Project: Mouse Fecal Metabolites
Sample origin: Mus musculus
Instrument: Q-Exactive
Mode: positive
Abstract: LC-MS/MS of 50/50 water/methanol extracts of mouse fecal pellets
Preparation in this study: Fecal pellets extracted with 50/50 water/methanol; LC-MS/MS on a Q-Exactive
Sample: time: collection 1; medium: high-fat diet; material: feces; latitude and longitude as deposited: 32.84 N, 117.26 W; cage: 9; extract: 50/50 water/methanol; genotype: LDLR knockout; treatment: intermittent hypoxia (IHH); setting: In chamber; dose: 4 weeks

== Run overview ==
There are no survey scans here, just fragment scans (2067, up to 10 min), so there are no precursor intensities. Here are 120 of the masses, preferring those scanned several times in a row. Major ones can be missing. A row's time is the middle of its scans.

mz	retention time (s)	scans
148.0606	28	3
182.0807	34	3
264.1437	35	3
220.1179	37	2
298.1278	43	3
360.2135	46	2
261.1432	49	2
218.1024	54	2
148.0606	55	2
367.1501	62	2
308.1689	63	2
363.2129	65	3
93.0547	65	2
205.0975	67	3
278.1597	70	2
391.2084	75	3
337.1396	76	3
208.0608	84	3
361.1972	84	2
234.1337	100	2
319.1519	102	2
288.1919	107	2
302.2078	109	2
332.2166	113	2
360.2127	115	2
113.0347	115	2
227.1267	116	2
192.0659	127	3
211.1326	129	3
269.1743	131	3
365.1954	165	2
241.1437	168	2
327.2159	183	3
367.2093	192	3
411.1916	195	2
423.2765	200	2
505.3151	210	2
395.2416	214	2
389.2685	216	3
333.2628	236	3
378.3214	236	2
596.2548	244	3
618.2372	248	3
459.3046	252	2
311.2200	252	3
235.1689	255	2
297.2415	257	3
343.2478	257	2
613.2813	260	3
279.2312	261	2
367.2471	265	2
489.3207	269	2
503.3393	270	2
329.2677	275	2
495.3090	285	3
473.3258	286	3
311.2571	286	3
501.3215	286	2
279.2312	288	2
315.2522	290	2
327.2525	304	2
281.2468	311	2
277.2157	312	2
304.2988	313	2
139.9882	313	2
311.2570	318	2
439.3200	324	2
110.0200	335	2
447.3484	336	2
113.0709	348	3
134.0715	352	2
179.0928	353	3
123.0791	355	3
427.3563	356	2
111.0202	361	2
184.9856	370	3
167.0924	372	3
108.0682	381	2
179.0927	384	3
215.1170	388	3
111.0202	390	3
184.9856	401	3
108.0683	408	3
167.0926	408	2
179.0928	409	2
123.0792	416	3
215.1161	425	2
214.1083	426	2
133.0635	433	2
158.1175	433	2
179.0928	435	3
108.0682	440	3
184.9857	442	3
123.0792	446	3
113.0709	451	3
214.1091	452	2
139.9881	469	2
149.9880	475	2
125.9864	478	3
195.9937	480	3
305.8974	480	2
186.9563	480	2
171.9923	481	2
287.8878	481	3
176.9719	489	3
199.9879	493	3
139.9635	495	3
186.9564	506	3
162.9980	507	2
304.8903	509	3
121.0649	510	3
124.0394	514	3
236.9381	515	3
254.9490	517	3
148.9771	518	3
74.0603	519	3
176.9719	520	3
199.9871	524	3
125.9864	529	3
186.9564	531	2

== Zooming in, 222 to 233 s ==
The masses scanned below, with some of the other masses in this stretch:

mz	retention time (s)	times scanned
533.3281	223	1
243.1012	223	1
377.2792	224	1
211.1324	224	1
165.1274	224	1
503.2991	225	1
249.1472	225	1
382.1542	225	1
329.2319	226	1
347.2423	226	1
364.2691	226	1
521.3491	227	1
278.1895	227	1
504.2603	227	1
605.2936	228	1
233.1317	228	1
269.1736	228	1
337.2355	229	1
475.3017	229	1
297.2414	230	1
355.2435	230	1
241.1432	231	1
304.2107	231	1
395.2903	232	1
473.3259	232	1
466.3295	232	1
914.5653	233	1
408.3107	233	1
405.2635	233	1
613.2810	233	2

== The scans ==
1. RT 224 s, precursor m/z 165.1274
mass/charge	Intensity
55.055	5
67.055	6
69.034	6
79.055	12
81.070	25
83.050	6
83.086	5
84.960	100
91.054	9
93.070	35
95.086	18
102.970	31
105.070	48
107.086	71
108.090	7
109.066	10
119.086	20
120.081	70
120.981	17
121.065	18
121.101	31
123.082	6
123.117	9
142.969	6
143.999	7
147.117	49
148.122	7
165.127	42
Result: Neutral losses: H2O to 147.117, C2H6O to 119.086, C4H8 to 109.066. By mass alone: 147.117 C11H15+, 123.117 C9H15+, 123.082 C8H11O+, 121.101 C9H13+, 120.081 C8H10N+, 119.086 C9H11+, 109.066 C7H9O+, 107.086 C8H11+, 105.070 C8H9+, 95.086 C7H11+, 93.070 C7H9+, 91.054 C7H7+, 83.086 C6H11+, 83.050 C5H7O+, 81.070 C6H9+, 79.055 C6H7+, 69.034 C4H5O+, 67.055 C5H7+, 55.055 C4H7+.

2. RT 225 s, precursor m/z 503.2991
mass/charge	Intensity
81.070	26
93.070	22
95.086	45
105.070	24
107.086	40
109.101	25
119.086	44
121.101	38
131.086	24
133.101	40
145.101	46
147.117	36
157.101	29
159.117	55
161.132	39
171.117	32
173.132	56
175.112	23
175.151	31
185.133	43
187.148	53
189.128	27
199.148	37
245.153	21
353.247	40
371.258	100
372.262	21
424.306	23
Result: Tentative composition C29H43O7+. Confidence 0.87.
Peak formulas, by exact mass: 371.258 C24H35O3+; 353.247 C24H33O2+; 245.153 C16H21O2+; 199.148 C15H19+; 189.128 C13H17O+; 187.148 C14H19+; 185.133 C14H17+; 175.112 C12H15O+; 173.132 C13H17+; 171.117 C13H15+; 161.132 C12H17+; 159.117 C12H15+; 157.101 C12H13+; 147.117 C11H15+; 145.101 C11H13+; 133.101 C10H13+; 131.086 C10H11+; 121.101 C9H13+; 119.086 C9H11+; 109.101 C8H13+; 107.086 C8H11+; 105.070 C8H9+; 95.086 C7H11+; 93.070 C7H9+; 81.070 C6H9+

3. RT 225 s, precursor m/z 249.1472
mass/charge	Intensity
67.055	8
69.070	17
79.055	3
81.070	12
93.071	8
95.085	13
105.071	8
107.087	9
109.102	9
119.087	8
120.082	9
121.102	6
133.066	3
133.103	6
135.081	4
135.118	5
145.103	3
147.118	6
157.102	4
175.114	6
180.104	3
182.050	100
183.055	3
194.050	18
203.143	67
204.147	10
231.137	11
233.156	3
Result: Composition C15H21O3+; not identified further. Confidence 0.95.
Peak formulas, by exact mass: 231.137 C15H19O2+ (H2O lost); 203.143 C14H19O+ (CH2O2 lost); 135.081 C9H11O+; 121.102 C9H13+; 109.102 C8H13+; 107.087 C8H11+; 105.071 C8H9+; 95.085 C7H11+; 93.071 C7H9+; 81.070 C6H9+; 69.070 C5H9+; 67.055 C5H7+

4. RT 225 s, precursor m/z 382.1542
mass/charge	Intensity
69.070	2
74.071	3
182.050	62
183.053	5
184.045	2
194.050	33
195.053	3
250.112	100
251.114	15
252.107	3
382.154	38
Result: Likely CSc1nc(NCC=C(C)C)c2ncn(C3OC(CO)C(O)C3O)c2n1 (C16H23N5O4S, [M+H]+). Confidence 0.75. Class: Purine nucleosides.
Candidates for C16H23N5O4S [M+H]+, with the chance of each: CSc1nc(NCC=C(C)C)c2ncn(C3OC(CO)C(O)C3O)c2n1: 75%; none of these: 25%
Peak formulas, by exact mass: 382.154 C16H24N5O4S+ (precursor); 250.112 C11H16N5S+ from *n1cnc2c(NCC=C(C)C)nc(SC)nc21

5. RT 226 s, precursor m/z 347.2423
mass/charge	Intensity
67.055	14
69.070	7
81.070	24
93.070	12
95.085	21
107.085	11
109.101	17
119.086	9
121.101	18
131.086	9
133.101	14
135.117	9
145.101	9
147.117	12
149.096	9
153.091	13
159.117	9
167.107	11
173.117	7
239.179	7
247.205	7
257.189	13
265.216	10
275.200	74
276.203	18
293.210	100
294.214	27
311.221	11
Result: C18H35O6+; most likely C18H34O6 as [M+H]+. No structure assigned. Confidence 1.00. Class: Fatty Acyls.
Peak formulas, by exact mass: 311.221 C18H31O4+ (2 H2O lost); 293.210 C18H29O3+ (3 H2O lost); 275.200 C18H27O2+; 265.216 C17H29O2+; 257.189 C18H25O+; 247.205 C17H27O+; 173.117 C9H17O3+; 167.107 C10H15O2+; 159.117 C12H15+; 153.091 C9H13O2+; 149.096 C10H13O+; 147.117 C11H15+; 145.101 C11H13+; 135.117 C10H15+; 133.101 C10H13+; 131.086 C10H11+; 121.101 C9H13+; 119.086 C9H11+; 109.101 C8H13+; 107.085 C8H11+; 95.085 C7H11+; 93.070 C7H9+; 81.070 C6H9+; 69.070 C5H9+; 67.055 C5H7+

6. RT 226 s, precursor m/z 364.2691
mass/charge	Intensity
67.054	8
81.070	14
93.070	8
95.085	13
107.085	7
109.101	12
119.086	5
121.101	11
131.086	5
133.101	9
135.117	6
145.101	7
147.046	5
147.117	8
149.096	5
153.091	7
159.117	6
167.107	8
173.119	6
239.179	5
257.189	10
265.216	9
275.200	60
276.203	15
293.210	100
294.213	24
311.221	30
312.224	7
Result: Comes out with scan 5, and together they fit one molecule, C18H34O6, as [M+H]+ there and [M+NH4]+ here. So this ion is probably C18H38NO6+.
Candidates for C18H34O6 [M+NH4]+, with the chance of each: Phloionic acid, O=C(O)CCCCCCCC(O)C(O)CCCCCCCC(=O)O: 46%; none of these: 54%
Peak formulas, by exact mass: 311.221 C18H31O4+ (2 H2O + NH3 lost); 293.210 C18H29O3+; 275.200 C18H27O2+; 265.216 C17H29O2+; 167.107 C10H15O2+; 159.117 C12H15+; 153.091 C9H13O2+; 149.096 C10H13O+; 147.117 C11H15+; 145.101 C11H13+; 135.117 C10H15+; 133.101 C10H13+; 131.086 C10H11+; 121.101 C9H13+; 119.086 C9H11+; 109.101 C8H13+; 107.085 C8H11+; 95.085 C7H11+; 93.070 C7H9+; 81.070 C6H9+; 67.054 C5H7+

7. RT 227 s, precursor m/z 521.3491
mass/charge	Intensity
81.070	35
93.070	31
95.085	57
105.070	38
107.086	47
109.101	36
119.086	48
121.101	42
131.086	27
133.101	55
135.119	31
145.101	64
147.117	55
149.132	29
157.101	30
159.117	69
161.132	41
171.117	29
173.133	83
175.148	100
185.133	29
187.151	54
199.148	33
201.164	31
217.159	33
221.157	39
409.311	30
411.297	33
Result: C30H49O7+; most likely C30H48O7 as [M+H]+. No structure assigned. Confidence 0.98.
Peak formulas, by exact mass: 409.311 C28H41O2+; 217.159 C15H21O+; 201.164 C15H21+; 199.148 C15H19+; 185.133 C14H17+; 175.148 C13H19+; 173.133 C13H17+; 171.117 C13H15+; 161.132 C12H17+; 159.117 C12H15+; 157.101 C12H13+; 149.132 C11H17+; 147.117 C11H15+; 145.101 C11H13+; 133.101 C10H13+; 131.086 C10H11+; 121.101 C9H13+; 119.086 C9H11+; 109.101 C8H13+; 107.086 C8H11+; 105.070 C8H9+; 95.085 C7H11+; 93.070 C7H9+; 81.070 C6H9+

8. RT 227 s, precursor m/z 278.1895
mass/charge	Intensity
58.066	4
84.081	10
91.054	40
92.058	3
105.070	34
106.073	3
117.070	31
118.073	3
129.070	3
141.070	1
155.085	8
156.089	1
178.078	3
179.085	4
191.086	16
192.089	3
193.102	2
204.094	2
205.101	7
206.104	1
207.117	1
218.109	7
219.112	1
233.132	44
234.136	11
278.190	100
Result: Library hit: Amitriptyline; C20H23N; [M+H]+; c1cccc2c1C(=CCCN(C)C)c1ccccc1CC2. Compound class: Dibenzocycloheptenes.
Peak formulas, by exact mass: 278.190 C20H24N+ (precursor); 233.132 C18H17+ (C2H7N lost); 207.117 C16H15+ from *C=C1c2ccccc2CCc2ccccc21; 205.101 C16H13+ from *C=C1c2ccccc2CCc2ccccc21; 193.102 C15H13+ (C5H11N lost); 191.086 C15H11+ (C5H13N lost); 179.085 C14H11+ (C6H13N lost); 155.085 C12H11+; 141.070 C11H9+; 129.070 C10H9+; 117.070 C9H9+; 105.070 C8H9+; 91.054 C7H7+ benzyl/tropylium; 84.081 C5H10N+; 58.066 C3H8N+ dimethyliminium

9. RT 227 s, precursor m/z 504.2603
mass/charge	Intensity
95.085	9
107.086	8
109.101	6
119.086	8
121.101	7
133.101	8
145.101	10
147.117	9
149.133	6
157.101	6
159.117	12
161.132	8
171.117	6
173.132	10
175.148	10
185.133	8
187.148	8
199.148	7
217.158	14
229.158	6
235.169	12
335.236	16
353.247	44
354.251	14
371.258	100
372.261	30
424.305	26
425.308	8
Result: Composition C24H42NO8S+; not identified further.

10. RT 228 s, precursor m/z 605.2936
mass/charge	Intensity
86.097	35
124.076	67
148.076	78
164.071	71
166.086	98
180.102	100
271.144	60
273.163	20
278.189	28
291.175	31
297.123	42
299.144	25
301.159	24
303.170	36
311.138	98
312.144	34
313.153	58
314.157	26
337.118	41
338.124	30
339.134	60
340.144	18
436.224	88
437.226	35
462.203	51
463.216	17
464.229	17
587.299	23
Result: C33H41N4O7+; most likely C33H40N4O7 as [M+H]+. No structure assigned. Confidence 0.96. Class: Tetrapyrroles and derivatives.
Peak formulas, by exact mass: 463.216 C22H31N4O7+; 340.144 C22H18N3O+; 339.134 C19H19N2O4+; 338.124 C16H20NO7+; 337.118 C19H17N2O4+; 311.138 C18H19N2O3+; 303.170 C17H23N2O3+; 301.159 C22H21O+; 299.144 C22H19O+; 297.123 C17H17N2O3+; 291.175 C21H23O+; 278.189 C20H24N+; 273.163 C21H21+; 271.144 C16H19N2O2+; 180.102 C10H14NO2+; 166.086 C9H12NO2+; 164.071 C9H10NO2+; 148.076 C9H10NO+; 124.076 C7H10NO+; 86.097 C5H12N+

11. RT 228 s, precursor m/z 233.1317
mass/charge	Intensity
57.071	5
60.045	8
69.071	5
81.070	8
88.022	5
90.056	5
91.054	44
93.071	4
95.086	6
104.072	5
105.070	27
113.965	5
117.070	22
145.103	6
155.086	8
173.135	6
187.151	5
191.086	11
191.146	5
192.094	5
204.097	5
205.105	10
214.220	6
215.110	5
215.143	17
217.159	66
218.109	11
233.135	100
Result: Neutral losses: C3H6 to 191.086, C6H6 to 155.086. By mass alone: 155.086 C12H11+, 117.070 C9H9+, 105.070 C8H9+, 104.072 C4H10NO2+, 95.086 C7H11+, 93.071 C7H9+, 91.054 C7H7+, 90.056 C3H8NO2+, 81.070 C6H9+, 69.071 C5H9+, 60.045 C2H6NO+, 57.071 C4H9+.

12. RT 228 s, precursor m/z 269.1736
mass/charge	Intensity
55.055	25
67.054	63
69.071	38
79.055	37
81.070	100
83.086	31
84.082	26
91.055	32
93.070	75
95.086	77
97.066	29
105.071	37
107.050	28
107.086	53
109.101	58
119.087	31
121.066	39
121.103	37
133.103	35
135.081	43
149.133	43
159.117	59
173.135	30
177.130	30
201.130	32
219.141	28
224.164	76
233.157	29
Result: By mass alone: 149.133 C11H17+, 109.101 C8H13+, 107.086 C8H11+, 97.066 C6H9O+, 95.086 C7H11+, 93.070 C7H9+, 91.055 C7H7+, 84.082 C5H10N+, 83.086 C6H11+, 81.070 C6H9+, 79.055 C6H7+, 69.071 C5H9+, 67.054 C5H7+, 55.055 C4H7+.

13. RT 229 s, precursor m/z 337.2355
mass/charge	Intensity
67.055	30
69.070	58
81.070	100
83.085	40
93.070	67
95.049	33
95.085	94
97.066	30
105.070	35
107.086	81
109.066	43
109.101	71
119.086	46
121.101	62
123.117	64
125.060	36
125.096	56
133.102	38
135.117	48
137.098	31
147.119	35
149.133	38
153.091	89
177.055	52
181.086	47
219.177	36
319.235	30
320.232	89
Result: Composition C20H33O4+; not identified further. Confidence 0.99.
Peak formulas, by exact mass: 181.086 C10H13O3+; 177.055 C10H9O3+; 153.091 C9H13O2+; 149.133 C11H17+; 135.117 C10H15+; 133.102 C10H13+; 125.096 C8H13O+; 125.060 C7H9O2+; 123.117 C9H15+; 121.101 C9H13+; 119.086 C9H11+; 109.101 C8H13+; 109.066 C7H9O+; 107.086 C8H11+; 105.070 C8H9+; 97.066 C6H9O+; 95.085 C7H11+; 95.049 C6H7O+; 93.070 C7H9+; 83.085 C6H11+; 81.070 C6H9+; 69.070 C5H9+; 67.055 C5H7+

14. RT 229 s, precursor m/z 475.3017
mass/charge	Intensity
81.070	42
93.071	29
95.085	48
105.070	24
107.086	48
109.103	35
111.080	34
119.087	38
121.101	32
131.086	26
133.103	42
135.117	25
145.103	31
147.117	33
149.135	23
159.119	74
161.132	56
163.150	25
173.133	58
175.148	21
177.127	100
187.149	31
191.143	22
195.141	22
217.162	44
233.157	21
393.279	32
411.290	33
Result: Tentative composition C28H43O6+. This scan alone may not settle the call. Confidence 0.76.
Peak formulas, by exact mass: 411.290 C27H39O3+ (CH2O2 + H2O lost); 393.279 C27H37O2+; 191.143 C13H19O+; 187.149 C14H19+; 177.127 C12H17O+; 175.148 C13H19+; 173.133 C13H17+; 161.132 C12H17+; 147.117 C11H15+; 135.117 C10H15+; 131.086 C10H11+; 121.101 C9H13+; 111.080 C7H11O+; 107.086 C8H11+; 105.070 C8H9+; 95.085 C7H11+; 93.071 C7H9+; 81.070 C6H9+

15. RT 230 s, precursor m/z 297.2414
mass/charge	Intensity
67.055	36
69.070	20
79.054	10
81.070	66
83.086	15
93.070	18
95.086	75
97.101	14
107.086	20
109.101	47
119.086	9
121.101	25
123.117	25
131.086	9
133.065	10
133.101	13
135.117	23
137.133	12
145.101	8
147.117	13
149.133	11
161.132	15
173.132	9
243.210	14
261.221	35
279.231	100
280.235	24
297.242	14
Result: Composition C18H33O3+; not identified further. Confidence 1.00.
Peak formulas, by exact mass: 297.242 C18H33O3+ (precursor); 279.231 C18H31O2+ (H2O lost); 261.221 C18H29O+ (2 H2O lost); 243.210 C18H27+ (3 H2O lost); 161.132 C12H17+; 149.133 C11H17+; 147.117 C11H15+; 145.101 C11H13+; 137.133 C10H17+; 135.117 C10H15+; 133.101 C10H13+; 133.065 C9H9O+; 131.086 C10H11+; 123.117 C9H15+; 121.101 C9H13+; 119.086 C9H11+; 109.101 C8H13+; 107.086 C8H11+; 97.101 C7H13+; 95.086 C7H11+; 93.070 C7H9+; 83.086 C6H11+; 81.070 C6H9+; 79.054 C6H7+; 69.070 C5H9+; 67.055 C5H7+

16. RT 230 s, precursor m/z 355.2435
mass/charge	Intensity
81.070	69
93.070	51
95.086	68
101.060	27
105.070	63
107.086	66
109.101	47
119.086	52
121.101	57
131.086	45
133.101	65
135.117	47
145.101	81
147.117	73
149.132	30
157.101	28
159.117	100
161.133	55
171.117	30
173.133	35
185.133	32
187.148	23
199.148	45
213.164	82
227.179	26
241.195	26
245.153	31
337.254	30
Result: Candidate ion formulas, none certain: C27H31+ 0.12. By mass alone: 173.133 C13H17+, 171.117 C13H15+, 161.133 C12H17+, 159.117 C12H15+, 157.101 C12H13+, 149.132 C11H17+, 147.117 C11H15+, 145.101 C11H13+, 135.117 C10H15+, 133.101 C10H13+, 131.086 C10H11+, 121.101 C9H13+, 119.086 C9H11+, 109.101 C8H13+, 107.086 C8H11+, 105.070 C8H9+, 95.086 C7H11+, 93.070 C7H9+, 81.070 C6H9+.

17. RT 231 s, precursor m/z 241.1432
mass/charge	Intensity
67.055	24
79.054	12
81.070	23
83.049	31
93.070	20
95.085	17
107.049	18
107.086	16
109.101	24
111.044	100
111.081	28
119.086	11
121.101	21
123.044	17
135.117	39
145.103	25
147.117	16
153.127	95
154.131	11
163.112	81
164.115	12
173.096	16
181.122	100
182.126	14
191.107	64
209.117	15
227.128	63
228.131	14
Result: C13H21O4+; most likely C13H20O4 as [M+H]+. No structure assigned. Confidence 0.71.
Candidates for C13H20O4 [M+H]+, with the chance of each: methyl 7-(3-hydroxy-5-oxocyclopenten-1-yl)heptanoate, COC(=O)CCCCCCC1=CC(O)CC1=O: 9%; methyl 7-(2,5-dioxocyclopentyl)heptanoate, COC(=O)CCCCCCC1C(=O)CCC1=O: 9%; methyl 7-(2-methyl-5-oxo-2H-furan-4-yl)heptanoate, COC(=O)CCCCCCC1=CC(C)OC1=O: 4%; methyl 7-(4-hydroxy-5-oxocyclopenten-1-yl)heptanoate, COC(=O)CCCCCCC1=CCC(O)C1=O: 4%; none of these: 74%
Peak formulas, by exact mass: 227.128 C12H19O4+ (CH2 lost); 209.117 C12H17O3+ (CH4O lost); 191.107 C12H15O2+; 181.122 C11H17O2+ (C2H4O2 lost); 173.096 C12H13O+; 163.112 C11H15O+ (C2H6O3 lost); 153.127 C10H17O+ (C3H4O3 lost); 147.117 C11H15+ (C2H6O4 lost); 135.117 C10H15+; 123.044 C7H7O2+; 121.101 C9H13+; 119.086 C9H11+; 111.081 C7H11O+; 111.044 C6H7O2+; 109.101 C8H13+; 107.086 C8H11+; 107.049 C7H7O+; 95.085 C7H11+; 93.070 C7H9+; 83.049 C5H7O+; 81.070 C6H9+; 79.054 C6H7+; 67.055 C5H7+

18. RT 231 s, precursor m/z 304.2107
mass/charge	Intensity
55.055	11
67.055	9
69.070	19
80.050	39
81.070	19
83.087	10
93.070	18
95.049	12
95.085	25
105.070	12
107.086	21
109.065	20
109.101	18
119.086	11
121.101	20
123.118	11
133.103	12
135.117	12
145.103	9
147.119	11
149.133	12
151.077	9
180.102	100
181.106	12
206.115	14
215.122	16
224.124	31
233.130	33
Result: Tentative composition C15H30NO5+. Another ion of the same compound would help confirm this. Confidence 0.66.
Peak formulas, by exact mass: 149.133 C11H17+; 135.117 C10H15+; 121.101 C9H13+; 119.086 C9H11+; 109.101 C8H13+; 109.065 C7H9O+; 107.086 C8H11+; 105.070 C8H9+; 95.085 C7H11+; 95.049 C6H7O+; 93.070 C7H9+; 83.087 C6H11+; 81.070 C6H9+; 80.050 C5H6N+; 69.070 C5H9+; 67.055 C5H7+; 55.055 C4H7+

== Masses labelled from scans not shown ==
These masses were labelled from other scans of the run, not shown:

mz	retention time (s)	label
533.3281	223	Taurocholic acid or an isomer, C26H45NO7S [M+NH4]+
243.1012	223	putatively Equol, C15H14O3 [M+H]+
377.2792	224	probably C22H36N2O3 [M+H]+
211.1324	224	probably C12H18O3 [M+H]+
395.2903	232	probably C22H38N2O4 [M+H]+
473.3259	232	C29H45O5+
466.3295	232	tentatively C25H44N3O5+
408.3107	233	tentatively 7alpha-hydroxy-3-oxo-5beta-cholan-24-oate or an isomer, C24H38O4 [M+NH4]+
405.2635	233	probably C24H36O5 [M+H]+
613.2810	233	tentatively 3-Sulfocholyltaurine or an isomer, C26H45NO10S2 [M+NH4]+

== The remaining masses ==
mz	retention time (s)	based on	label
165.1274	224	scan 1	unlabelled
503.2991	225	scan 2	tentatively C29H43O7+
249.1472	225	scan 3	C15H21O3+
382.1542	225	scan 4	likely CSc1nc(NCC=C(C)C)c2ncn(C3OC(CO)C(O)C3O)c2n1, C16H23N5O4S [M+H]+
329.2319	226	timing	probably [M+H-H2O]+ of the molecule that gives 347.2423 (C18H34O6)
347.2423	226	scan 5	probably C18H34O6 [M+H]+
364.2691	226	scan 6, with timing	probably [M+NH4]+ of the molecule that gives 347.2423 (C18H34O6)
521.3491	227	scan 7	probably C30H48O7 [M+H]+
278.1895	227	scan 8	putatively Amitriptyline, C20H23N [M+H]+
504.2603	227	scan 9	probably C24H42NO8S+
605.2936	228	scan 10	probably C33H40N4O7 [M+H]+
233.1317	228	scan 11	unlabelled
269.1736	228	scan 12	unlabelled
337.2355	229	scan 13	C20H33O4+
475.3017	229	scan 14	tentatively C28H43O6+
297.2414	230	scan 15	C18H33O3+
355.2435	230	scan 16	unlabelled
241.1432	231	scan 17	probably C13H20O4 [M+H]+
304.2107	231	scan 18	tentatively C15H30NO5+
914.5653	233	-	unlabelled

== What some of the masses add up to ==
- At 226 s, 3 masses probably come from one molecule, C18H34O6: 347.2423 [M+H]+, 364.2691 [M+NH4]+ and 329.2319 [M+H-H2O]+.